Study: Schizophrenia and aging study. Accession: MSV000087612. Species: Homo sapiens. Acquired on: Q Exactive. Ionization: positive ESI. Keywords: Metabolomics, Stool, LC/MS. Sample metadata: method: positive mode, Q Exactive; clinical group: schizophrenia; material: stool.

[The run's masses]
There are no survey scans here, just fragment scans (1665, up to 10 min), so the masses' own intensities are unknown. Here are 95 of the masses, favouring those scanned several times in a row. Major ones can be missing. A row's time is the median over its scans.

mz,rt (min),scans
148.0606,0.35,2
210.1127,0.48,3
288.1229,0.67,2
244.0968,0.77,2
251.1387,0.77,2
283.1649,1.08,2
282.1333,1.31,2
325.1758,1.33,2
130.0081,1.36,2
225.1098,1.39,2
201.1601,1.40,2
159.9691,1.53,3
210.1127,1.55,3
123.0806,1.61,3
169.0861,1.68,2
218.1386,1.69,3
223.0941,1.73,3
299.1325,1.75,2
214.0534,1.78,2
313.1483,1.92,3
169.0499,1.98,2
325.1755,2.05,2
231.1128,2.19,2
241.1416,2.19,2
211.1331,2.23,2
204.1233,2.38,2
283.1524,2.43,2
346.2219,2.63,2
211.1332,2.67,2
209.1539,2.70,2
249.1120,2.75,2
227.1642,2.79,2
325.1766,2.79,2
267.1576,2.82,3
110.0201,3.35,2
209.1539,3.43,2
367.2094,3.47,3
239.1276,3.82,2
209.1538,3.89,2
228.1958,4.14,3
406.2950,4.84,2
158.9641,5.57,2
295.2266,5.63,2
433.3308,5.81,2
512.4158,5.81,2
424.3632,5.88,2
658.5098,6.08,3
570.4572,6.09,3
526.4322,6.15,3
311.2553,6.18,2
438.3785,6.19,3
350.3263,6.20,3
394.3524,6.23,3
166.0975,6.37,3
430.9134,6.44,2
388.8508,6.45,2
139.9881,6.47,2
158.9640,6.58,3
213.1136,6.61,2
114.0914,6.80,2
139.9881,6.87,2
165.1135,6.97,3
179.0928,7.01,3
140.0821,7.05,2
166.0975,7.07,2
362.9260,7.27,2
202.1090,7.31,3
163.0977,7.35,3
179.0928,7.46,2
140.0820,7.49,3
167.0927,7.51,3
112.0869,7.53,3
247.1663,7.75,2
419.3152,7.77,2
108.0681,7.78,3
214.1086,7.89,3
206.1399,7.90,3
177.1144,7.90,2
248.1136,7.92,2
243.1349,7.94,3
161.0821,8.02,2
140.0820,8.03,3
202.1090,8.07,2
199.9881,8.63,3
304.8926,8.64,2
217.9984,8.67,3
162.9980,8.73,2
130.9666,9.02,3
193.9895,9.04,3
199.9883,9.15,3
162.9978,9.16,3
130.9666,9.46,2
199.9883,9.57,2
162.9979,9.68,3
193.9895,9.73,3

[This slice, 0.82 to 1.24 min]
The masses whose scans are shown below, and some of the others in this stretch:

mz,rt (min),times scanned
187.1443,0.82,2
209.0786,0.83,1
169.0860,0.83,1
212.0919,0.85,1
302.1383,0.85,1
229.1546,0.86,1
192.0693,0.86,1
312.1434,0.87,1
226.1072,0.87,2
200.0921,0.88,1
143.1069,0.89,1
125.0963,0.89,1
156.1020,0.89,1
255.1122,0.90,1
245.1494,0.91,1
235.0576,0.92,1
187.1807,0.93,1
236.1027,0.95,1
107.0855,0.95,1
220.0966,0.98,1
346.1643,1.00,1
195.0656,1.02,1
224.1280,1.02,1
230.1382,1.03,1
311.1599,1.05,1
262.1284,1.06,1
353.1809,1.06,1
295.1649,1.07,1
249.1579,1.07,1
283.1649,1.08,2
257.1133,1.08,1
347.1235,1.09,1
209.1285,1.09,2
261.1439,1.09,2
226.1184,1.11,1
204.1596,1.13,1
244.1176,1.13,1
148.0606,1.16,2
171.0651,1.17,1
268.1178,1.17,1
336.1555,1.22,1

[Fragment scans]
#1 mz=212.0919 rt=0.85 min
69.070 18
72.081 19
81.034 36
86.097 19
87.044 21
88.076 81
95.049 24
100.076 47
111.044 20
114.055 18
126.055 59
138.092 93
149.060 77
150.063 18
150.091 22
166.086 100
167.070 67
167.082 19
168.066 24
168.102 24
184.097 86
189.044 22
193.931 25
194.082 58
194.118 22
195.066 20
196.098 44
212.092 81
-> The ion is C10H14NO4+. Confidence 1.00.
Peaks: 69.070 = C5H9+; 72.081 = C4H10N+; 81.034 = C5H5O+; 87.044 = C4H7O2+; 88.076 = C4H10NO+; 95.049 = C6H7O+; 100.076 = C5H10NO+; 111.044 = C6H7O2+; 114.055 = C5H8NO2+; 126.055 = C6H8NO2+; 138.092 = C8H12NO+; 149.060 = C9H9O2+; 150.091 = C9H12NO+; 166.086 = C9H12NO2+; 167.070 = C9H11O3+; 168.066 = C8H10NO3+; 168.102 = C9H14NO2+; 184.097 = C9H14NO3+; 194.082 = C10H12NO3+; 195.066 = C10H11O4+; 212.092 = precursor

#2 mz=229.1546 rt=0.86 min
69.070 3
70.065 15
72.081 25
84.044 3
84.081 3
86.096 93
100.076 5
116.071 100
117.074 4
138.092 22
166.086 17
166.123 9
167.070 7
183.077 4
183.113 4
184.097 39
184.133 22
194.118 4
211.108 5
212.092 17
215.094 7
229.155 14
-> C11H21N2O3+; most likely C11H20N2O3 as [M+H]+. No structure assigned. Confidence 0.98. Class: Carboxylic acids and derivatives.
Chance of each structure for C11H20N2O3 [M+H]+: H-Ile-Pro-OH, CCC(C)C(N)C(=O)N1CCCC1C(=O)O: 0.09; Leucylproline, CC(C)CC(N)C(=O)N1CCCC1C(=O)O: 0.07; 1-[(2S)-2-aminohexanoyl]pyrrolidine-2-carboxylic acid, CCCCC(N)C(=O)N1CCCC1C(=O)O: 0.04; other: 0.80
Peaks: 70.065 = C4H8N+; 72.081 = C4H10N+; 86.096 = C5H12N+; 100.076 = C5H10NO+; 116.071 = C5H10NO2+; 138.092 = C8H12NO+; 166.086 = C9H12NO2+; 166.123 = C10H16NO+; 183.113 = C9H15N2O2+; 184.097 = C9H14NO3+; 184.133 = C10H18NO2+; 229.155 = precursor

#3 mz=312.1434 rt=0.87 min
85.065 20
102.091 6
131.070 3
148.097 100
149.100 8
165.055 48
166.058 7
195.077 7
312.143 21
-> C15H22NO6+; most likely C15H21NO6 as [M+H]+. No structure assigned. A better scan would help confirm this. Confidence 0.75.
Peaks: 85.065 = C5H9O+; 102.091 = C5H12NO+; 148.097 = C6H14NO3+; 165.055 = C9H9O3+; 312.143 = precursor

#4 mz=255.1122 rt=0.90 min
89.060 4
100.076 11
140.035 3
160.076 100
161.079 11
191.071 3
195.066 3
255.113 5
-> Fragments with one fitting formula: 100.076 C5H10NO+. Formula candidates: C15H15N2O2+, score 0.18.

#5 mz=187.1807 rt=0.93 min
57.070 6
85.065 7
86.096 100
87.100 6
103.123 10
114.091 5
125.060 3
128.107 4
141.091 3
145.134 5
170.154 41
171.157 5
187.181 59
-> C10H23N2O+; most likely C10H22N2O as [M+H]+. No structure assigned. Confidence 0.98.
Chance of each structure for C10H22N2O [M+H]+: C5:0 Cadaverine, CCCCC(=O)NCCCCCN (in silico): 0.06; N-(5-aminopentyl)-3-methylbutanamide, CC(C)CC(=O)NCCCCCN (in silico): 0.05; other: 0.89
Peaks: 57.070 = C4H9+; 85.065 = C5H9O+; 86.096 = C5H12N+; 103.123 = C5H15N2+; 114.091 = C6H12NO+; 145.134 = C7H17N2O+; 170.154 = C10H20NO+; 187.181 = precursor

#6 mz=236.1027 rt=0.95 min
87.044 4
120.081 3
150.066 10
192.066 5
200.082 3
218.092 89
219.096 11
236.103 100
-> C11H14N3O3+; most likely C11H13N3O3 as [M+H]+. No structure assigned. Confidence 0.98. Class: Carboxylic acids and derivatives.
Chance of each structure for C11H13N3O3 [M+H]+: 4-[(2-oxo-1,3-dihydrobenzimidazol-5-yl)amino]butanoic acid, O=C(O)CCCNc1ccc2[nH]c(=O)[nH]c2c1: 0.49; other: 0.51
Peaks: 87.044 = C4H7O2+; 150.066 = C7H8N3O+; 192.066 = C10H10NO3+; 218.092 = C11H12N3O2+; 236.103 = precursor

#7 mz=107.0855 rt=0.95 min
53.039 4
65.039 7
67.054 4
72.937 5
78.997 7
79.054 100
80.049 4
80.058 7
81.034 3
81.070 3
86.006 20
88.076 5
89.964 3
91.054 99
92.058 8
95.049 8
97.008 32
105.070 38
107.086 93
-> The ion is C8H11+. Confidence 1.00.
Chance of each structure for C8H12O [M+H-H2O]+: 2,5-dimethylcyclohexa-2,4-dien-1-ol, CC1=CC=C(C)C(O)C1: 0.07; 1,5-dimethylcyclohexa-2,4-dien-1-ol, CC1=CC=CC(C)(O)C1: 0.06; 1,4-dimethylcyclohexa-2,4-dien-1-ol, CC1=CCC(C)(O)C=C1: 0.05; other: 0.82
Peaks: 65.039 = C5H5+; 79.054 = C6H7+; 91.054 = C7H7+; 107.086 = precursor

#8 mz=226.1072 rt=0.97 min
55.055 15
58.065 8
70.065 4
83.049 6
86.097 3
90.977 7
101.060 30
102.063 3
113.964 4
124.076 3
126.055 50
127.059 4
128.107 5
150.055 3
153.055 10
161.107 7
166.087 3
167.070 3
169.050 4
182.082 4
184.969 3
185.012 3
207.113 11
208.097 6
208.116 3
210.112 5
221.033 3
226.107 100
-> C11H16NO4+; most likely C11H15NO4 as [M+H]+. No structure assigned. Confidence 0.75.
Chance of each structure for C11H15NO4 [M+H]+: 5-(3-hydroxy-2-methyl-4-oxo-1-pyridinyl)pentanoic acid, Cc1c(O)c(=O)ccn1CCCCC(=O)O: 0.16; other: 0.84
Peaks: 55.055 = C4H7+; 58.065 = C3H8N+; 70.065 = C4H8N+; 83.049 = C5H7O+; 86.097 = C5H12N+; 101.060 = C5H9O2+; 124.076 = C7H10NO+; 126.055 = C6H8NO2+; 128.107 = C7H14NO+; 150.055 = C8H8NO2+; 153.055 = C8H9O3+; 166.087 = C9H12NO2+; 167.070 = C9H11O3+; 169.050 = C8H9O4+; 182.082 = C9H12NO3+; 208.097 = C11H14NO3+; 226.107 = precursor

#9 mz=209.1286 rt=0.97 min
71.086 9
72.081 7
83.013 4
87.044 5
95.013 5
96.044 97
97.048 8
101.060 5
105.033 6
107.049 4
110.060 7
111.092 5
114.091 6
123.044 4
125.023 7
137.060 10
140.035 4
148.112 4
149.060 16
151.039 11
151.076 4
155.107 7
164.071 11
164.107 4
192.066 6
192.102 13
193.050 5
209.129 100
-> The ion is C11H17N2O2+. Confidence 0.93.
Peaks: 71.086 = C5H11+; 72.081 = C4H10N+; 87.044 = C4H7O2+; 95.013 = C5H3O2+; 96.044 = C5H6NO+; 101.060 = C5H9O2+; 105.033 = C7H5O+; 107.049 = C7H7O+; 110.060 = C6H8NO+; 111.092 = C6H11N2+; 114.091 = C6H12NO+; 123.044 = C7H7O2+; 137.060 = C8H9O2+; 149.060 = C9H9O2+; 151.076 = C9H11O2+; 155.107 = C9H15O2+; 164.071 = C9H10NO2+; 164.107 = C10H14NO+; 192.102 = C11H14NO2+; 209.129 = precursor

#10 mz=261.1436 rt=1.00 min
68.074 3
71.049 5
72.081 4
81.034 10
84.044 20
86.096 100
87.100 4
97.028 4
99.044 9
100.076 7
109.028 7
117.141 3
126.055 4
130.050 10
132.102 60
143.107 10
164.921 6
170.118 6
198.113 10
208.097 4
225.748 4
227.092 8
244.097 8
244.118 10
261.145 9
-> Formula C11H20N2O5, ion [M+H]+. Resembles gamma-Glutamylleucine (CC(C)CC(N=C(O)CCC(N)C(=O)O)C(=O)O) but not peak for peak; possibly an isomer. Belongs to Organic acids and derivatives > Carboxylic acids and derivatives.
Peaks: 84.044 = C4H6NO+; 86.096 = C5H12N+; 130.050 = C5H8NO3+; 132.102 = C6H14NO2+; 170.118 = C9H16NO2+; 198.113 = C10H16NO3+; 244.118 = C11H18NO5+; 261.145 = precursor

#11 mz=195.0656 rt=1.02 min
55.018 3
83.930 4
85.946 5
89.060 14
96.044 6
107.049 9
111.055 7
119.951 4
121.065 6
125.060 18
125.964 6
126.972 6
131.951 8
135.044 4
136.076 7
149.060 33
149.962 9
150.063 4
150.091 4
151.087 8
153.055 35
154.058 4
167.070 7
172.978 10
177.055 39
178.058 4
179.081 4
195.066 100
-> C10H11O4+; most likely C10H10O4 as [M+H]+. No structure assigned. Confidence 0.96.
Peaks: 55.018 = C3H3O+; 107.049 = C7H7O+; 121.065 = C8H9O+; 125.060 = C7H9O2+; 135.044 = C8H7O2+; 149.060 = C9H9O2+; 153.055 = C8H9O3+; 167.070 = C9H11O3+; 177.055 = C10H9O3+; 195.066 = precursor

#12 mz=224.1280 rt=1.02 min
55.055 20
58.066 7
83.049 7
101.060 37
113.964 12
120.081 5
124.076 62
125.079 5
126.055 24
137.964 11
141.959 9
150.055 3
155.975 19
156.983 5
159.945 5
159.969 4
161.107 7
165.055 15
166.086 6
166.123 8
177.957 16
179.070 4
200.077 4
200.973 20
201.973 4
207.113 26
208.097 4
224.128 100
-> The ion is C12H18NO3+. Confidence 0.99. Class: Pyridines and derivatives.
Peaks: 55.055 = C4H7+; 58.066 = C3H8N+; 83.049 = C5H7O+; 101.060 = C5H9O2+; 120.081 = C8H10N+; 124.076 = C7H10NO+; 126.055 = C6H8NO2+; 150.055 = C8H8NO2+; 165.055 = C9H9O3+; 166.086 = C9H12NO2+; 166.123 = C10H16NO+; 179.070 = C10H11O3+; 208.097 = C11H14NO3+; 224.128 = precursor

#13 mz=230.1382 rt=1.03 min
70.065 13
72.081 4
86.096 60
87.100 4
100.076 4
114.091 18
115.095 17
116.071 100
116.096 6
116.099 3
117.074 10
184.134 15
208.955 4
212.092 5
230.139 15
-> C11H20NO4+; most likely C11H19NO4 as [M+H]+. No structure assigned. Confidence 0.95. Class: Carboxylic acids and derivatives.
Peaks: 70.065 = C4H8N+; 86.096 = C5H12N+; 114.091 = C6H12NO+; 116.071 = C5H10NO2+; 184.134 = C10H18NO2+; 230.139 = precursor

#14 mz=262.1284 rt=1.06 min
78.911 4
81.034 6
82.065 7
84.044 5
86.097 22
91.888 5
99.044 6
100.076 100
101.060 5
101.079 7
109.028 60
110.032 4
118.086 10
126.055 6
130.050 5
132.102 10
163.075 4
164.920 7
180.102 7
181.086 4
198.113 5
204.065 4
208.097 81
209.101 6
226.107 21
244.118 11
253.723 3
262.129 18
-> C11H20NO6+; most likely C11H19NO6 as [M+H]+. No structure assigned. Confidence 0.94.
Chance of each structure for C11H19NO6 [M+H]+: CC(O)(CC(=O)O)CC(=O)NCCCCC(=O)O (in silico): 0.14; other: 0.86
Peaks: 81.034 = C5H5O+; 82.065 = C5H8N+; 84.044 = C4H6NO+; 86.097 = C5H12N+; 99.044 = C5H7O2+; 100.076 = C5H10NO+; 101.060 = C5H9O2+; 109.028 = C6H5O2+; 118.086 = C5H12NO2+; 126.055 = C6H8NO2+; 130.050 = C5H8NO3+; 132.102 = C6H14NO2+; 180.102 = C10H14NO2+; 198.113 = C10H16NO3+; 208.097 = C11H14NO3+; 226.107 = C11H16NO4+; 244.118 = C11H18NO5+; 262.129 = precursor

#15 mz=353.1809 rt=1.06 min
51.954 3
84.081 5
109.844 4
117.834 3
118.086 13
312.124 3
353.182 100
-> Fragments with one fitting formula: 118.086 C5H12NO2+, 84.081 C5H10N+.

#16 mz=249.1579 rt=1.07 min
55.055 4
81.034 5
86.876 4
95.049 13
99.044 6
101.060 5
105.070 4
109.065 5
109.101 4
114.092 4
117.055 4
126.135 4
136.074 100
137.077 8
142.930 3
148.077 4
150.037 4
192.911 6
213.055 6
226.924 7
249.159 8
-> The ion is C12H22N2NaO2+. Confidence 0.99.
Peaks: 55.055 = C4H7+; 81.034 = C5H5O+; 95.049 = C6H7O+; 99.044 = C5H7O2+; 101.060 = C5H9O2+; 109.065 = C7H9O+; 114.092 = C6H12NO+; 136.074 = C6H11NNaO+; 249.159 = precursor

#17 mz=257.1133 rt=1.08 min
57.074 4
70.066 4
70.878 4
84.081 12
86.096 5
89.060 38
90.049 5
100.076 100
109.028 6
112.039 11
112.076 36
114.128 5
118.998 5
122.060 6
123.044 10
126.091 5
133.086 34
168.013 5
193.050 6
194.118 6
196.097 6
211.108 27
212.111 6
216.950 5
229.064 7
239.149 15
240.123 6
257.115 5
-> C11H17N2O5+; most likely C11H16N2O5 as [M+H]+. No structure assigned. Confidence 0.84. Class: Carboxylic acids and derivatives.
Peaks: 70.066 = C4H8N+; 84.081 = C5H10N+; 86.096 = C5H12N+; 89.060 = C4H9O2+; 100.076 = C5H10NO+; 109.028 = C6H5O2+; 112.039 = C5H6NO2+; 112.076 = C6H10NO+; 118.998 = C3H3O5+; 122.060 = C7H8NO+; 123.044 = C7H7O2+; 126.091 = C7H12NO+; 133.086 = C6H13O3+; 193.050 = C10H9O4+; 196.097 = C10H14NO3+; 211.108 = C10H15N2O3+; 257.115 = precursor

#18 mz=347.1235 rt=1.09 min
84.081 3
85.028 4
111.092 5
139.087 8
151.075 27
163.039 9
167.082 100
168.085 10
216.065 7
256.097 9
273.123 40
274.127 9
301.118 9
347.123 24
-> C17H19N2O6+; most likely C17H18N2O6 as [M+H]+. No structure assigned. Confidence 0.94.
Peaks: 111.092 = C6H11N2+; 139.087 = C7H11N2O+; 151.075 = C9H11O2+; 163.039 = C9H7O3+; 167.082 = C8H11N2O2+; 216.065 = C12H10NO3+; 256.097 = C15H14NO3+; 273.123 = C15H17N2O3+; 301.118 = C16H17N2O4+; 347.123 = precursor

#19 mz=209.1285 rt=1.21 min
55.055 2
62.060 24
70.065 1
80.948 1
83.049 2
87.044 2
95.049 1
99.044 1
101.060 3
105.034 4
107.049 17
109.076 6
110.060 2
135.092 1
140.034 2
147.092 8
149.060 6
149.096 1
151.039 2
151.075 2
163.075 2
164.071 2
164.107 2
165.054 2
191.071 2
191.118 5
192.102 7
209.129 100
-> The ion is C11H17N2O2+. Confidence 0.95.
Peaks: 55.055 = C4H7+; 62.060 = C2H8NO+; 70.065 = C4H8N+; 83.049 = C5H7O+; 87.044 = C4H7O2+; 95.049 = C6H7O+; 99.044 = C5H7O2+; 101.060 = C5H9O2+; 105.034 = C7H5O+; 107.049 = C7H7O+; 109.076 = C6H9N2+; 110.060 = C6H8NO+; 135.092 = C8H11N2+; 147.092 = C9H11N2+; 149.060 = C9H9O2+; 151.075 = C9H11O2+; 163.075 = C10H11O2+; 164.071 = C9H10NO2+; 164.107 = C10H14NO+; 191.118 = C11H15N2O+; 192.102 = C11H14NO2+; 209.129 = precursor

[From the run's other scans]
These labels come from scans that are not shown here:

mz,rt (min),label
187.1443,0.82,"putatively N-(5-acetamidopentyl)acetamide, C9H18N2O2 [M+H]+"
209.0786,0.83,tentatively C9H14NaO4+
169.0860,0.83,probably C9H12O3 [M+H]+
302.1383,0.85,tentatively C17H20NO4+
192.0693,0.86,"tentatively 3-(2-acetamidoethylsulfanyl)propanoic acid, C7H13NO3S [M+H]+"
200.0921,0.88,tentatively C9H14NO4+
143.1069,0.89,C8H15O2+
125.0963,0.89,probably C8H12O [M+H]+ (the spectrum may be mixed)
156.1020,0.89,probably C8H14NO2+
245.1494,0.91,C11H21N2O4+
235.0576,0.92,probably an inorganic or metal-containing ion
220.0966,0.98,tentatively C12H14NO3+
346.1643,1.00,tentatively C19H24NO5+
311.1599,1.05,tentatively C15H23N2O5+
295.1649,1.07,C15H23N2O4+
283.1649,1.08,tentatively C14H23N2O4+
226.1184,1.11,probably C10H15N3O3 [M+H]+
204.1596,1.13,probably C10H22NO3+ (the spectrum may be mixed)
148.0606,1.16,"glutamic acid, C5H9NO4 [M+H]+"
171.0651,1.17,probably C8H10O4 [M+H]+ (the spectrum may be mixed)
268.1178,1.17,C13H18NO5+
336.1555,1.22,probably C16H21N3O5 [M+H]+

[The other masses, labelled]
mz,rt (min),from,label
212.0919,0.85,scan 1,C10H14NO4+
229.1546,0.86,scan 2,probably C11H20N2O3 [M+H]+
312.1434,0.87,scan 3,probably C15H21NO6 [M+H]+
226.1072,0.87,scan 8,probably C11H15NO4 [M+H]+
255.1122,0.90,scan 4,unassigned
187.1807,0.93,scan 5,probably C10H22N2O [M+H]+
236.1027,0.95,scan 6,probably C11H13N3O3 [M+H]+
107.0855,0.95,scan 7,C8H11+
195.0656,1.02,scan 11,probably C10H10O4 [M+H]+
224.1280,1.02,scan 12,C12H18NO3+
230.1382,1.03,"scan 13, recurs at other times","probably C11H19NO4 [M+H]+ (perhaps background, or a peak's tail)"
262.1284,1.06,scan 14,probably C11H19NO6 [M+H]+
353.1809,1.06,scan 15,unassigned
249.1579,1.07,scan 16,C12H22N2NaO2+
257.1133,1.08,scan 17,probably C11H16N2O5 [M+H]+
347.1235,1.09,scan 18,probably C17H18N2O6 [M+H]+
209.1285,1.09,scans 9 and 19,C11H17N2O2+
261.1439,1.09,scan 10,"tentatively gamma-Glutamylleucine or an isomer, C11H20N2O5 [M+H]+"
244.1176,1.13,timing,probably [M+H-NH3]+ of the molecule that gives 261.1439 (tentatively gamma-Glutamylleucine or an isomer)

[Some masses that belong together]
- At 1.09 min, 2 masses probably come from one molecule, tentatively gamma-Glutamylleucine or an isomer (C11H20N2O5): 261.1439 [M+H]+ and 244.1176 [M+H-NH3]+.